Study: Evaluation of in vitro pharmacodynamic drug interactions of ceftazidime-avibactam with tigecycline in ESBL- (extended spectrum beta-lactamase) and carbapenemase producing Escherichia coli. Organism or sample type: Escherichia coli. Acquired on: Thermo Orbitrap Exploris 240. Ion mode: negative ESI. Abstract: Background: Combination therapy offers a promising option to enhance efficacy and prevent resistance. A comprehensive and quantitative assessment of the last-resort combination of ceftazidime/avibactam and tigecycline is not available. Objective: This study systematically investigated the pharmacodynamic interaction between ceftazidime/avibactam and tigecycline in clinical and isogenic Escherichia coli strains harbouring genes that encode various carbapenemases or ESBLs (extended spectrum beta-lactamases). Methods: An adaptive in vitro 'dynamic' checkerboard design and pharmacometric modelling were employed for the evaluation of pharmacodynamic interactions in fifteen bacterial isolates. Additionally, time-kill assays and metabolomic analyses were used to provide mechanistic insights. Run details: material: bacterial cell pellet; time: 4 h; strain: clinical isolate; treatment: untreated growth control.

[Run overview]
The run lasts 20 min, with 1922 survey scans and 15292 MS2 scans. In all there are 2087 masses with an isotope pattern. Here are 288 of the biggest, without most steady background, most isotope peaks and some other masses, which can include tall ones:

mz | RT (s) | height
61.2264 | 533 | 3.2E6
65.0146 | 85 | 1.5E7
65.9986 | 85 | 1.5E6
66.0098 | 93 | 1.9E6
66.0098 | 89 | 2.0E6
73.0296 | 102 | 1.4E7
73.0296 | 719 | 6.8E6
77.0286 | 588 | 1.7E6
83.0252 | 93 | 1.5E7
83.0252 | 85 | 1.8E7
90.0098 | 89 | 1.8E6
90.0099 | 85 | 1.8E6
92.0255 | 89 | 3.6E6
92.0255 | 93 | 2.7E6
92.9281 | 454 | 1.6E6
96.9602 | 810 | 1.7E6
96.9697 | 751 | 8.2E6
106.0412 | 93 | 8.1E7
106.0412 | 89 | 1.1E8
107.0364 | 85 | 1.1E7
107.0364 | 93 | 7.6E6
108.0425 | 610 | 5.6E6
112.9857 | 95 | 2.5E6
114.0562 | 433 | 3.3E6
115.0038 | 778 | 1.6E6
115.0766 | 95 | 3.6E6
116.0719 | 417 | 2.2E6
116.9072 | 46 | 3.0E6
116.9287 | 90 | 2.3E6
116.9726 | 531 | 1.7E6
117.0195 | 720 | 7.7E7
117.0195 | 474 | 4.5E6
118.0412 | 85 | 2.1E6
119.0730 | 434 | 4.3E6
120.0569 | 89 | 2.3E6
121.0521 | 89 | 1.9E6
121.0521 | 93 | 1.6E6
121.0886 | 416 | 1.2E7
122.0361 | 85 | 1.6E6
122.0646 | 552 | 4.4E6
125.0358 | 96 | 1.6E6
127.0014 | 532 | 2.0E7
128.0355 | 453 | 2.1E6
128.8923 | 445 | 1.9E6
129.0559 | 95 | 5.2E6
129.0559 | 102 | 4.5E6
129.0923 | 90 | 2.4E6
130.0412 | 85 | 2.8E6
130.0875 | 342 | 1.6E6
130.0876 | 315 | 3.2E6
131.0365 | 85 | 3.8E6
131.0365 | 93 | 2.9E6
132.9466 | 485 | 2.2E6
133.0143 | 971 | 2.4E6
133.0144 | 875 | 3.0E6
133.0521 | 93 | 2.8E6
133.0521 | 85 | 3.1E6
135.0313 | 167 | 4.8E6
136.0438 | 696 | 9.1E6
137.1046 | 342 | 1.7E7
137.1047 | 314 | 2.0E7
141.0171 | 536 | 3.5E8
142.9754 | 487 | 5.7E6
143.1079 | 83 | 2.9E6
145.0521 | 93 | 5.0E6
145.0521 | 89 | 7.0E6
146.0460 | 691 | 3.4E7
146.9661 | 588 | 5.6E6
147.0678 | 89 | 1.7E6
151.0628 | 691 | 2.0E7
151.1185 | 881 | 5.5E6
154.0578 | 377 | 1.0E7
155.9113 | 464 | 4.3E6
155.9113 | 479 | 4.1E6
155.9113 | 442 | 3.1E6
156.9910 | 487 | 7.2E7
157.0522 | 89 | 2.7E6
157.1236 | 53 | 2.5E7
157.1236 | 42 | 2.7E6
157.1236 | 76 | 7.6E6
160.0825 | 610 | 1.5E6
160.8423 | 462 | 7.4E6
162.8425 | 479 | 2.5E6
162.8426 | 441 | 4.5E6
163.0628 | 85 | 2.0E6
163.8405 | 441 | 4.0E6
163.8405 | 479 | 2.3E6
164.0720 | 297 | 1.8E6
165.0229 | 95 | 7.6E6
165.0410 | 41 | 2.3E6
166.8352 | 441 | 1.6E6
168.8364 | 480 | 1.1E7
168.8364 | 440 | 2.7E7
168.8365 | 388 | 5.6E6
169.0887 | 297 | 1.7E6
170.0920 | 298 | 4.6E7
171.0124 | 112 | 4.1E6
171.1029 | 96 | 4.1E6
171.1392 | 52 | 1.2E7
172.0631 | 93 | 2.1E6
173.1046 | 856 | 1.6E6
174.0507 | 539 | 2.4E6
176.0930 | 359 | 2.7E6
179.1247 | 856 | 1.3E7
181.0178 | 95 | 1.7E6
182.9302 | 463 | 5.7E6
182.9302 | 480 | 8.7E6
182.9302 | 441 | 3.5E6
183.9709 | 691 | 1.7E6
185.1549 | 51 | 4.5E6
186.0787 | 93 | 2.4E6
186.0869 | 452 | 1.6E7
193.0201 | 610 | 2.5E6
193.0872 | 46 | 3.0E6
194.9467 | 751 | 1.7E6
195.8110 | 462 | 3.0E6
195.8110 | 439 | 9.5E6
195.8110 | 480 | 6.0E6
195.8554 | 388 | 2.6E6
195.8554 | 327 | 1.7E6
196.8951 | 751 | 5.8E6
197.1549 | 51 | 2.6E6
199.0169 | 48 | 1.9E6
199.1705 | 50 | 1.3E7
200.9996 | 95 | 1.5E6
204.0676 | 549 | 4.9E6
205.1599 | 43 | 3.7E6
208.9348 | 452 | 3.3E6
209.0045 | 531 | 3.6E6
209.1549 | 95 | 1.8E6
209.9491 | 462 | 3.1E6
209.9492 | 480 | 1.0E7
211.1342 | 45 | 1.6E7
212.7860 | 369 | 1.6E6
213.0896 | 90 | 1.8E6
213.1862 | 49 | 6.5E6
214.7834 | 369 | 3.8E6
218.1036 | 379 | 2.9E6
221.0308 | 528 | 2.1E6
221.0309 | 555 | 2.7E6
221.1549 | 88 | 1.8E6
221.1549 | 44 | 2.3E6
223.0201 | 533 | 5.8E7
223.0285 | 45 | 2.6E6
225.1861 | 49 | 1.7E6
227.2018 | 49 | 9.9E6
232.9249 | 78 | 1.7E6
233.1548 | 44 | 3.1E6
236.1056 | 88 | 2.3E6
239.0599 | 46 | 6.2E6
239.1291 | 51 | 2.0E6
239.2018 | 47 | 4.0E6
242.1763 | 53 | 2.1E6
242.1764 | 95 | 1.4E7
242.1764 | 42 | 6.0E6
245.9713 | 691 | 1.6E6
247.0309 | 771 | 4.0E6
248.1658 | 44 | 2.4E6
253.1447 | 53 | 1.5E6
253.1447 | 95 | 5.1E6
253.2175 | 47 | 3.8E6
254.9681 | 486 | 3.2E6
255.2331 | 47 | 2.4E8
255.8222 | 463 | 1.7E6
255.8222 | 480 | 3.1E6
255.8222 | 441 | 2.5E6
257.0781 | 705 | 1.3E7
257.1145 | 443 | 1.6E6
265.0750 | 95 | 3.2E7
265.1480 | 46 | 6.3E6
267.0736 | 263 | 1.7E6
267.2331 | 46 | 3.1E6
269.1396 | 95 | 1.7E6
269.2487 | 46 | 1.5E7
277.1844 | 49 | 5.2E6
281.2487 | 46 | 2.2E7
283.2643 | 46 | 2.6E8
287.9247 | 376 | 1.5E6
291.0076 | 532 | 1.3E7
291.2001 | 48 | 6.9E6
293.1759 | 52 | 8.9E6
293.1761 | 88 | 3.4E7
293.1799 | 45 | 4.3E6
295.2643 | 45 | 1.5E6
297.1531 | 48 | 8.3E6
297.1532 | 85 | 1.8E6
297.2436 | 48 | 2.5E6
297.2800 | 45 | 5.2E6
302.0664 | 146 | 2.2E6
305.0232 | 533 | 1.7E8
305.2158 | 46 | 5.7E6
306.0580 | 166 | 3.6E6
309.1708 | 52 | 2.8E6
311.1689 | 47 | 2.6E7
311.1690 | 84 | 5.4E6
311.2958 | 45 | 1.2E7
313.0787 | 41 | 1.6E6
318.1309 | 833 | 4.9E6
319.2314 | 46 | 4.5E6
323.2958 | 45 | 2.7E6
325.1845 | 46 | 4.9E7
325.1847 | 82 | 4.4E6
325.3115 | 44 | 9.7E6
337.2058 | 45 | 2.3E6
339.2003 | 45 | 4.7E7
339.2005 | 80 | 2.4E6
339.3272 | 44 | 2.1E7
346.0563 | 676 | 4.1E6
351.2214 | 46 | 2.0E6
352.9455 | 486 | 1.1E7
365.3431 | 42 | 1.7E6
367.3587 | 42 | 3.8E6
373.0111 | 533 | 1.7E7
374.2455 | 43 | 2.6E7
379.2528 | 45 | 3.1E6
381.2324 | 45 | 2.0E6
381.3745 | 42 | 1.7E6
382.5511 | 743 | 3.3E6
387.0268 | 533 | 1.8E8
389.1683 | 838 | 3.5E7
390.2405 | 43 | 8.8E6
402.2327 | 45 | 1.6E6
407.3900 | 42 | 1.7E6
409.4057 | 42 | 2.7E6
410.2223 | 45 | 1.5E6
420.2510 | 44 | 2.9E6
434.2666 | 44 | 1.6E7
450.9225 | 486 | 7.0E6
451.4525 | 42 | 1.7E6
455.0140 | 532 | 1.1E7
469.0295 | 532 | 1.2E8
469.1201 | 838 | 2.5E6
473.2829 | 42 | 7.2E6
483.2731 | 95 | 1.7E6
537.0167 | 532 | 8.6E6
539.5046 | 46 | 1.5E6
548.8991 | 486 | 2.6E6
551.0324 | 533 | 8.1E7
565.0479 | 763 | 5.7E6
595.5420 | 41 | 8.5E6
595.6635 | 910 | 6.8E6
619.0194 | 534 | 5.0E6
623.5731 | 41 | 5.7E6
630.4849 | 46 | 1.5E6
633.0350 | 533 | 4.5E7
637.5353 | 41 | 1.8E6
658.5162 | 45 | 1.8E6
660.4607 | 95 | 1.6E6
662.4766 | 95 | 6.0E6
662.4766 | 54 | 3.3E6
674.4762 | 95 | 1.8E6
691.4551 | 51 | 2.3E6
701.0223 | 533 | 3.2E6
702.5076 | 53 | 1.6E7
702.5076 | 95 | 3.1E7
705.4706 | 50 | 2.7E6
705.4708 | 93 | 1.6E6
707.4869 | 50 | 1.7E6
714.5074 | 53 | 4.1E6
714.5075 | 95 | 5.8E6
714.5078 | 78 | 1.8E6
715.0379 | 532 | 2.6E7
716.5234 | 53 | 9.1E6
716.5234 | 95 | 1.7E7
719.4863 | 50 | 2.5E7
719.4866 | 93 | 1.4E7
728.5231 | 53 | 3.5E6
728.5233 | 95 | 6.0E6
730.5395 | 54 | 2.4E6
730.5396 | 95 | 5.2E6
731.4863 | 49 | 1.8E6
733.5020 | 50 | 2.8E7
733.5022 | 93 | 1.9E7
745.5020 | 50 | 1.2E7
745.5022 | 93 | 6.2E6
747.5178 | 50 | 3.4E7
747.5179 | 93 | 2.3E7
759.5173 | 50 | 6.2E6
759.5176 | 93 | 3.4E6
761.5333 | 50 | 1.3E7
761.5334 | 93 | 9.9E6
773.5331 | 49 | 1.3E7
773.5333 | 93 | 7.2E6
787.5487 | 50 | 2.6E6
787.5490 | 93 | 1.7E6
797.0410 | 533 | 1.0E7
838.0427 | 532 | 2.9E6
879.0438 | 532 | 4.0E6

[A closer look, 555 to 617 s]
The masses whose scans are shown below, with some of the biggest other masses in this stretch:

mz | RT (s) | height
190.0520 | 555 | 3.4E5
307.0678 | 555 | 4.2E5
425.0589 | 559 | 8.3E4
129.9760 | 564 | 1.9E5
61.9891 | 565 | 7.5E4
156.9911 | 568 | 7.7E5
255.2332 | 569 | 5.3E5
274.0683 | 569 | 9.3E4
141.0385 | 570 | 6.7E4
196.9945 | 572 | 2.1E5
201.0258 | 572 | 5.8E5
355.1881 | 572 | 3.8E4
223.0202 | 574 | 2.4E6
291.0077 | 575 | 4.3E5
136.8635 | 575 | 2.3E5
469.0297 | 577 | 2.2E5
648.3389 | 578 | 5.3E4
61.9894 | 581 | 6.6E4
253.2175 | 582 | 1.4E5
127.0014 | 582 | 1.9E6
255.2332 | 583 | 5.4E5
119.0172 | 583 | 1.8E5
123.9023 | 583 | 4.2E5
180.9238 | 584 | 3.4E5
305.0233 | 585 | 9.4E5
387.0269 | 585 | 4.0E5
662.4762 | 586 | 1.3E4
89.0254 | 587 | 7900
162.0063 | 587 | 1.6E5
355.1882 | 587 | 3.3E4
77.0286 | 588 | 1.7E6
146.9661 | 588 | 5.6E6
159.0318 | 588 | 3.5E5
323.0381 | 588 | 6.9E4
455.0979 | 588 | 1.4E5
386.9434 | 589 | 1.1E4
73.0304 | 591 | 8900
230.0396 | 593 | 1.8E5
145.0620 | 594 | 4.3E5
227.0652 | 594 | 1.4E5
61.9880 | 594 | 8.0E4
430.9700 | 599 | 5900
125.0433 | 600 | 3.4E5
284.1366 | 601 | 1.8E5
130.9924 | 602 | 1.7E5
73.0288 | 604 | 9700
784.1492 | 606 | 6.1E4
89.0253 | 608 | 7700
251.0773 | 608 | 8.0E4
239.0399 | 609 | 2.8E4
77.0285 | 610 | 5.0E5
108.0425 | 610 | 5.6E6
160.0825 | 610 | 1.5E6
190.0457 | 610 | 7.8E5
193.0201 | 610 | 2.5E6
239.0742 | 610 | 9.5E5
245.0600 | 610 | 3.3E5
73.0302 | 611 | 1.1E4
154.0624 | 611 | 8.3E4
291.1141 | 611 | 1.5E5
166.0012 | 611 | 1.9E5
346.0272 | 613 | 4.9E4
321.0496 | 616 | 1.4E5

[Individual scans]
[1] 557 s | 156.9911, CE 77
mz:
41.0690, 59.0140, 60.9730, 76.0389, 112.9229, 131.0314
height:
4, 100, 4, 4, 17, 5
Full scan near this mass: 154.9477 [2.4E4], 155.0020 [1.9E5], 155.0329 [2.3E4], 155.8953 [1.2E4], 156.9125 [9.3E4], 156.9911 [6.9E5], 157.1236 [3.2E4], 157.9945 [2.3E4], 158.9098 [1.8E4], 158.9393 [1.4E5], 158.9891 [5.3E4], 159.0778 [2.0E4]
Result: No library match. No formula scored well. Losses from the precursor: H3PO4 to 59.0140.

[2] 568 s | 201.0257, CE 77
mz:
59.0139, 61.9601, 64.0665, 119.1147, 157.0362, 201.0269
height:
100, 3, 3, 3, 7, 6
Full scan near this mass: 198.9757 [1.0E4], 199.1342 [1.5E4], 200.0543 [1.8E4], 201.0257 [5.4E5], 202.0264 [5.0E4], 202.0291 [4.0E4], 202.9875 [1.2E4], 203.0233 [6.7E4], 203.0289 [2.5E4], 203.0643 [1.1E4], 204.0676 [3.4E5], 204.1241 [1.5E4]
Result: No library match. Candidate ion formulas, none certain: C5H13O4S2- 0.12.

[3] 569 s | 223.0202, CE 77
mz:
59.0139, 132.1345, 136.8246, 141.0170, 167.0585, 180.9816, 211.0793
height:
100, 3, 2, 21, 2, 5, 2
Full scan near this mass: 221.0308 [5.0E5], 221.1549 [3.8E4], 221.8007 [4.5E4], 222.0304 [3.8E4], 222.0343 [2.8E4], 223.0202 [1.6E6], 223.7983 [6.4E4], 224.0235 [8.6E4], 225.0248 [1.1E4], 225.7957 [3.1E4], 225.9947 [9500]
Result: Reads as salt cluster ion (C6H9O6Na2-). (p = 0.97)

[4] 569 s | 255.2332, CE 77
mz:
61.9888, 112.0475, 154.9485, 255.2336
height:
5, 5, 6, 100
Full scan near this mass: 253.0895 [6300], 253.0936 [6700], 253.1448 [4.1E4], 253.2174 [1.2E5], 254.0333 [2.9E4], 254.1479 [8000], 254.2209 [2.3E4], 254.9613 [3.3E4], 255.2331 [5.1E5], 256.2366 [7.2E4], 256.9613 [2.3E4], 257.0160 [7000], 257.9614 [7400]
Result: Ion formula probably C16H31O2-.

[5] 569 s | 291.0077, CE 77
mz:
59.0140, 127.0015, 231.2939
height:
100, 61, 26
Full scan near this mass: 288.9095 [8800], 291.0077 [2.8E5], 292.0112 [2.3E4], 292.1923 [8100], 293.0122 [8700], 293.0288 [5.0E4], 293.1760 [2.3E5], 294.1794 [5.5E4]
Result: Ion formula probably C7H14Cl2N2O4P-.

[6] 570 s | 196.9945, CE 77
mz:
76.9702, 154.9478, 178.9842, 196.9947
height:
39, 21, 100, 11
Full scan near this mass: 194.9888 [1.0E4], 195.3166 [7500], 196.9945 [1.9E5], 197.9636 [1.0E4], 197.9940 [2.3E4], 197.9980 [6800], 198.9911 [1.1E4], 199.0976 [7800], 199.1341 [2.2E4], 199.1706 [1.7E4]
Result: Reads as inorganic or metal-containing ion. A better scan would help confirm this. (p = 0.78)

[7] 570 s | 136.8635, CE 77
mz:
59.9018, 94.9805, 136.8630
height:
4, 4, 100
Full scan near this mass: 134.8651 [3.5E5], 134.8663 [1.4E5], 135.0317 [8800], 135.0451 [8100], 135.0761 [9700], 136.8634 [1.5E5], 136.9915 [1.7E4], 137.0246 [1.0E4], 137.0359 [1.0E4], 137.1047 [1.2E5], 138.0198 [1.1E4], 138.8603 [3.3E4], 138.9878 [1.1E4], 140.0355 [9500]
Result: Reads as inorganic or metal-containing ion. A better scan would help confirm this. (p = 0.78)

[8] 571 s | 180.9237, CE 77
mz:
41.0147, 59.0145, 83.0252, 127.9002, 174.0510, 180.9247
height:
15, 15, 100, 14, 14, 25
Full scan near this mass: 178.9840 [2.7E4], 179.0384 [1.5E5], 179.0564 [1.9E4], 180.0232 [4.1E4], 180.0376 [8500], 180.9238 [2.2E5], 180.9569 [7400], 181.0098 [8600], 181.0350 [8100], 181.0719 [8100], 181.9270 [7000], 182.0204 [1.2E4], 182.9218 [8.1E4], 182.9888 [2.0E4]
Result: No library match. No formula scored well.

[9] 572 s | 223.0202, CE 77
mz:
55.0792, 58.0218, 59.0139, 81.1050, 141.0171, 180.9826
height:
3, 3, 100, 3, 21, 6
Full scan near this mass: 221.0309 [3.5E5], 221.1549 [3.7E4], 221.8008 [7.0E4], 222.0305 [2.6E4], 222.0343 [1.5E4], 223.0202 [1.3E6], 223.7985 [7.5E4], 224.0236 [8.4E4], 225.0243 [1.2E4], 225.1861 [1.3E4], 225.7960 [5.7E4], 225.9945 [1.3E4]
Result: Reads as salt cluster ion (C6H9O6Na2-). (p = 0.97)

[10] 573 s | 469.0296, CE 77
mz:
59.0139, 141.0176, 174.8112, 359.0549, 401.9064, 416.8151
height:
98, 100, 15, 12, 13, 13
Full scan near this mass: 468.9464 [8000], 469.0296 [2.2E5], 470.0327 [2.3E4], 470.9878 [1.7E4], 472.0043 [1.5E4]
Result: Reads as salt cluster ion (C12H18O12Na5-). A better scan would help confirm this. (p = 0.71)

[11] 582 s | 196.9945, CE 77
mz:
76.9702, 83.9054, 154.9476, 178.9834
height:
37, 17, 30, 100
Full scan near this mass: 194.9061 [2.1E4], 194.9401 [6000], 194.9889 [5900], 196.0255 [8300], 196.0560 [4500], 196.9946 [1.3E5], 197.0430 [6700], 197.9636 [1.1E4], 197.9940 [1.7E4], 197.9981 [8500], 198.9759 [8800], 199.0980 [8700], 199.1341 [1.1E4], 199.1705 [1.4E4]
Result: Reads as inorganic or metal-containing ion. A better scan would help confirm this. (p = 0.78)

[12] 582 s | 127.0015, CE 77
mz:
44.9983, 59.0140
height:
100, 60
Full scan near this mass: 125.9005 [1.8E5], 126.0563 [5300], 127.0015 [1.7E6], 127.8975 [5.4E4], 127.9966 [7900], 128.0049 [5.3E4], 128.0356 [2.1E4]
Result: Reads as salt cluster ion (C3H4O4Na-). (p = 0.97)

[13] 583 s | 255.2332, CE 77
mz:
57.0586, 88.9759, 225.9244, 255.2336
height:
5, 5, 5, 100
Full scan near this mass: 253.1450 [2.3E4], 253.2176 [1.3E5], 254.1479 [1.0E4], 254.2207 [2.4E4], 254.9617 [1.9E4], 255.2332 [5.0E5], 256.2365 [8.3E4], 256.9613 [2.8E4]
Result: Ion formula probably C16H31O2-.

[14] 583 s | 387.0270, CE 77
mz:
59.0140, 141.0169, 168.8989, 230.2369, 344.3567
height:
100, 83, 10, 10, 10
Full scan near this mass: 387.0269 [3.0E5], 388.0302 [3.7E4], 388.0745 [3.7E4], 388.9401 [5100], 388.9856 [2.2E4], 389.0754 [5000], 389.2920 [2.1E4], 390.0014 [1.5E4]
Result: Reads as salt cluster ion (C10H15O10Na4-). A better scan would help confirm this. (p = 0.85)

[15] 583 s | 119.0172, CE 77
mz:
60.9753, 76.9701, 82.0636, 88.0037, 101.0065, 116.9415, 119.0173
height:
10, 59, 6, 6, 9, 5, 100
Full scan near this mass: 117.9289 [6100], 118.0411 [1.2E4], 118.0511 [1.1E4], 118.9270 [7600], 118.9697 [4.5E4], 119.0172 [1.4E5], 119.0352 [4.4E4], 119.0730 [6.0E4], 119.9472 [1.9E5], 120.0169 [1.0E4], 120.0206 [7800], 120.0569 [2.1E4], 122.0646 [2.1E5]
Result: Ion formula probably C4H7O2S-. (p = 0.51) Class: Sulfonyls. The spectrum may be mixed.
Peak assignments:
  119.0173 C4H7O2S- precursor
  101.0065 C4H5OS- (loss of H2O)
  76.9701 CHO2S- (loss of C3H6)
  60.9753 CHOS- (loss of C3H6O)

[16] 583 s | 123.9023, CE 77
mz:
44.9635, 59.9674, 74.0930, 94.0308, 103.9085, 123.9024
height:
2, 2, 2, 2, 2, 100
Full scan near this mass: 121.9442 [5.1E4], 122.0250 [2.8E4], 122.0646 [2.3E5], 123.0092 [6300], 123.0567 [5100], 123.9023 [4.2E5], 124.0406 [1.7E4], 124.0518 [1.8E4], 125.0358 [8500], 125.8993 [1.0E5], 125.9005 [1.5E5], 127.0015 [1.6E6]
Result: Reads as inorganic or metal-containing ion. (p = 0.65)

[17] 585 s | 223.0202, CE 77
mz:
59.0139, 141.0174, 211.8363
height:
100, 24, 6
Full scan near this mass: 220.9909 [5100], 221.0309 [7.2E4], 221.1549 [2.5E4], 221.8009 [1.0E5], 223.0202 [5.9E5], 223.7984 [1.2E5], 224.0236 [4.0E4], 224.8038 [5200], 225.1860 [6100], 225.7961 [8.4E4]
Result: Reads as salt cluster ion (C6H9O6Na2-). A better scan would help confirm this. (p = 0.95)

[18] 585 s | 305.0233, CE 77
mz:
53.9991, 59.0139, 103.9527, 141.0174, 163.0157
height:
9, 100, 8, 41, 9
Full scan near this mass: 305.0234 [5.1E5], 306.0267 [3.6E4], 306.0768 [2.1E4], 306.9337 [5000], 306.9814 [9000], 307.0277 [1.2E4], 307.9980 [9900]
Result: Reads as salt cluster ion (C8H12O8Na3-). A better scan would help confirm this. (p = 0.95)

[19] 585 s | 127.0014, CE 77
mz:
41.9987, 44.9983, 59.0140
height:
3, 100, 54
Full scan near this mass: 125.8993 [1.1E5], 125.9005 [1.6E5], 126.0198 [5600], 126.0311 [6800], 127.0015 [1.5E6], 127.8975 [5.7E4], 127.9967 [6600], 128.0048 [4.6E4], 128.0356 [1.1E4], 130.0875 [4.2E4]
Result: Reads as salt cluster ion (C3H4O4Na-). (p = 0.97)

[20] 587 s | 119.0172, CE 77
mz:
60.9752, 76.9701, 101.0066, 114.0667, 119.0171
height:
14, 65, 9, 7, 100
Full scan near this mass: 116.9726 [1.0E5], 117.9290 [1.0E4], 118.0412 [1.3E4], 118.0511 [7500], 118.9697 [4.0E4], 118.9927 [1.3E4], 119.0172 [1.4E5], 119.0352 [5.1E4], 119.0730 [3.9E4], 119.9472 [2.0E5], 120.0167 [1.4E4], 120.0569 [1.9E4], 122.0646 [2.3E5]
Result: Ion formula probably C4H7O2S-. (p = 0.51) Class: Sulfonyls. The spectrum may be mixed.
Peak assignments:
  119.0171 C4H7O2S- precursor
  101.0066 C4H5OS- (loss of H2O)
  76.9701 CHO2S- (loss of C3H6)
  60.9752 CHOS- (loss of C3H6O)

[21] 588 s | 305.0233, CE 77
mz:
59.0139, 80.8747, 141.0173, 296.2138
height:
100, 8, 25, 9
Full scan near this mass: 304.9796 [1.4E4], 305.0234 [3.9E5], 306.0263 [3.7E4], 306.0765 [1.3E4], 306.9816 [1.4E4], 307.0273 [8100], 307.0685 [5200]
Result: Reads as salt cluster ion (C8H12O8Na3-). A better scan would help confirm this. (p = 0.95)

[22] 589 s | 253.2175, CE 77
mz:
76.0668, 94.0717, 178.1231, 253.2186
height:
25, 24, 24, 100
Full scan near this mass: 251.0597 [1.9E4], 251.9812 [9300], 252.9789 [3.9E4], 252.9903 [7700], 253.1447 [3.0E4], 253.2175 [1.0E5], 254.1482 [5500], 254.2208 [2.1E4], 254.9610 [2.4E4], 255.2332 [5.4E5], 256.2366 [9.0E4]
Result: Ion formula C16H29O2-; adduct and structure open.

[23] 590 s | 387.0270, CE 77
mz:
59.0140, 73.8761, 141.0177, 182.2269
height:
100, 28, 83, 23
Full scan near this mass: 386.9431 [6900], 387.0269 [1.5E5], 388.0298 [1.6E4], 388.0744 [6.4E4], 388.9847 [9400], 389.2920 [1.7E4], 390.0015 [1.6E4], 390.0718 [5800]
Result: Reads as salt cluster ion (C10H15O10Na4-). A better scan would help confirm this. (p = 0.82)

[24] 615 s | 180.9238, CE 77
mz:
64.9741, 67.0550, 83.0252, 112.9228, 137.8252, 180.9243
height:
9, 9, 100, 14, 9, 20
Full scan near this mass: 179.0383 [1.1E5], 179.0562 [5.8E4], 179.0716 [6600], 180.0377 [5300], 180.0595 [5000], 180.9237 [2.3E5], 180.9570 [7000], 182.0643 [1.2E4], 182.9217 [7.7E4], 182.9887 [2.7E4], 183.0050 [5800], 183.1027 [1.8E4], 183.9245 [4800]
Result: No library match. No formula scored well.

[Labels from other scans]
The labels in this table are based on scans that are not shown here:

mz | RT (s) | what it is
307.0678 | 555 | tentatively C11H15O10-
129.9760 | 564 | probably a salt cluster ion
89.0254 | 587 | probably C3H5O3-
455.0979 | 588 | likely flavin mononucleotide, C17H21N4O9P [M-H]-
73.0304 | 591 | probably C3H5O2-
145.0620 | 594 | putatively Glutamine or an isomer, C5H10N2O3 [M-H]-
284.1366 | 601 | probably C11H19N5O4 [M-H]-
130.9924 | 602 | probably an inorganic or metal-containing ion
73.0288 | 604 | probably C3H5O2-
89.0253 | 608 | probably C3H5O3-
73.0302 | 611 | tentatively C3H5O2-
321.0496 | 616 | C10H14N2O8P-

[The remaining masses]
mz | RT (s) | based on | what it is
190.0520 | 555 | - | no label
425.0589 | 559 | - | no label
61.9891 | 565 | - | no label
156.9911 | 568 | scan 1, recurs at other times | no label (perhaps background, or a peak's tail)
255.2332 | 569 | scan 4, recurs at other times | tentatively C16H31O2- (perhaps background, or a peak's tail)
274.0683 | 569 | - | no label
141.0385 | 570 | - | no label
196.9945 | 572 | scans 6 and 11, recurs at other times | probably an inorganic or metal-containing ion (perhaps background, or a peak's tail)
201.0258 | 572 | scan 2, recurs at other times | no label (perhaps background, or a peak's tail)
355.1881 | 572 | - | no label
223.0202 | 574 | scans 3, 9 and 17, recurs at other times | probably a salt cluster ion (perhaps background, or a peak's tail)
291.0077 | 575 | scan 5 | tentatively C7H14Cl2N2O4P-
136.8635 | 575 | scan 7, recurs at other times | probably an inorganic or metal-containing ion (perhaps background, or a peak's tail)
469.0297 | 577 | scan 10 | probably a salt cluster ion
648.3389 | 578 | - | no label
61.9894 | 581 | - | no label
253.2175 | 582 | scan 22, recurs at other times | probably C16H29O2- (perhaps background, or a peak's tail)
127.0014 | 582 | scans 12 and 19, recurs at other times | probably a salt cluster ion (perhaps background, or a peak's tail)
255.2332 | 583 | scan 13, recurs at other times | tentatively C16H31O2- (perhaps background, or a peak's tail)
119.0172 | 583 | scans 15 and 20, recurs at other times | tentatively C4H7O2S- (the spectrum may be mixed) (perhaps background, or a peak's tail)
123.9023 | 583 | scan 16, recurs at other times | probably an inorganic or metal-containing ion (perhaps background, or a peak's tail)
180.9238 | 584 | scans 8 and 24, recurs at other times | no label (perhaps background, or a peak's tail)
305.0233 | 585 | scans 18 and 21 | probably a salt cluster ion
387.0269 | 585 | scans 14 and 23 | probably a salt cluster ion
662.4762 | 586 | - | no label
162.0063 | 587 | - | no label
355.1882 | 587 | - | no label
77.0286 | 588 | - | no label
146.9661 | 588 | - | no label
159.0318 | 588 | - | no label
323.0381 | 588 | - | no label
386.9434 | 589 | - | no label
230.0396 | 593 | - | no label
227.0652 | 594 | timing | probably [M-H+CH3COONa]- of the molecule that gives 145.0620 (putatively Glutamine or an isomer)
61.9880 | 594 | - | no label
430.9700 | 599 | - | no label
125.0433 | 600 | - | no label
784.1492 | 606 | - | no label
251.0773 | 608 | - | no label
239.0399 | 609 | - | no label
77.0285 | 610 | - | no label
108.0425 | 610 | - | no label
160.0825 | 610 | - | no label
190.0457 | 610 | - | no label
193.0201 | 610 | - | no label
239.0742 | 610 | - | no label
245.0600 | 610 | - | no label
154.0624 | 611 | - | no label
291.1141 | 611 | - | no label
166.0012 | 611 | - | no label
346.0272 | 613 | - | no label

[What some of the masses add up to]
- At 594 s, 2 masses probably come from one molecule, putatively Glutamine or an isomer (C5H10N2O3): 145.0620 [M-H]- and 227.0652 [M-H+CH3COONa]-.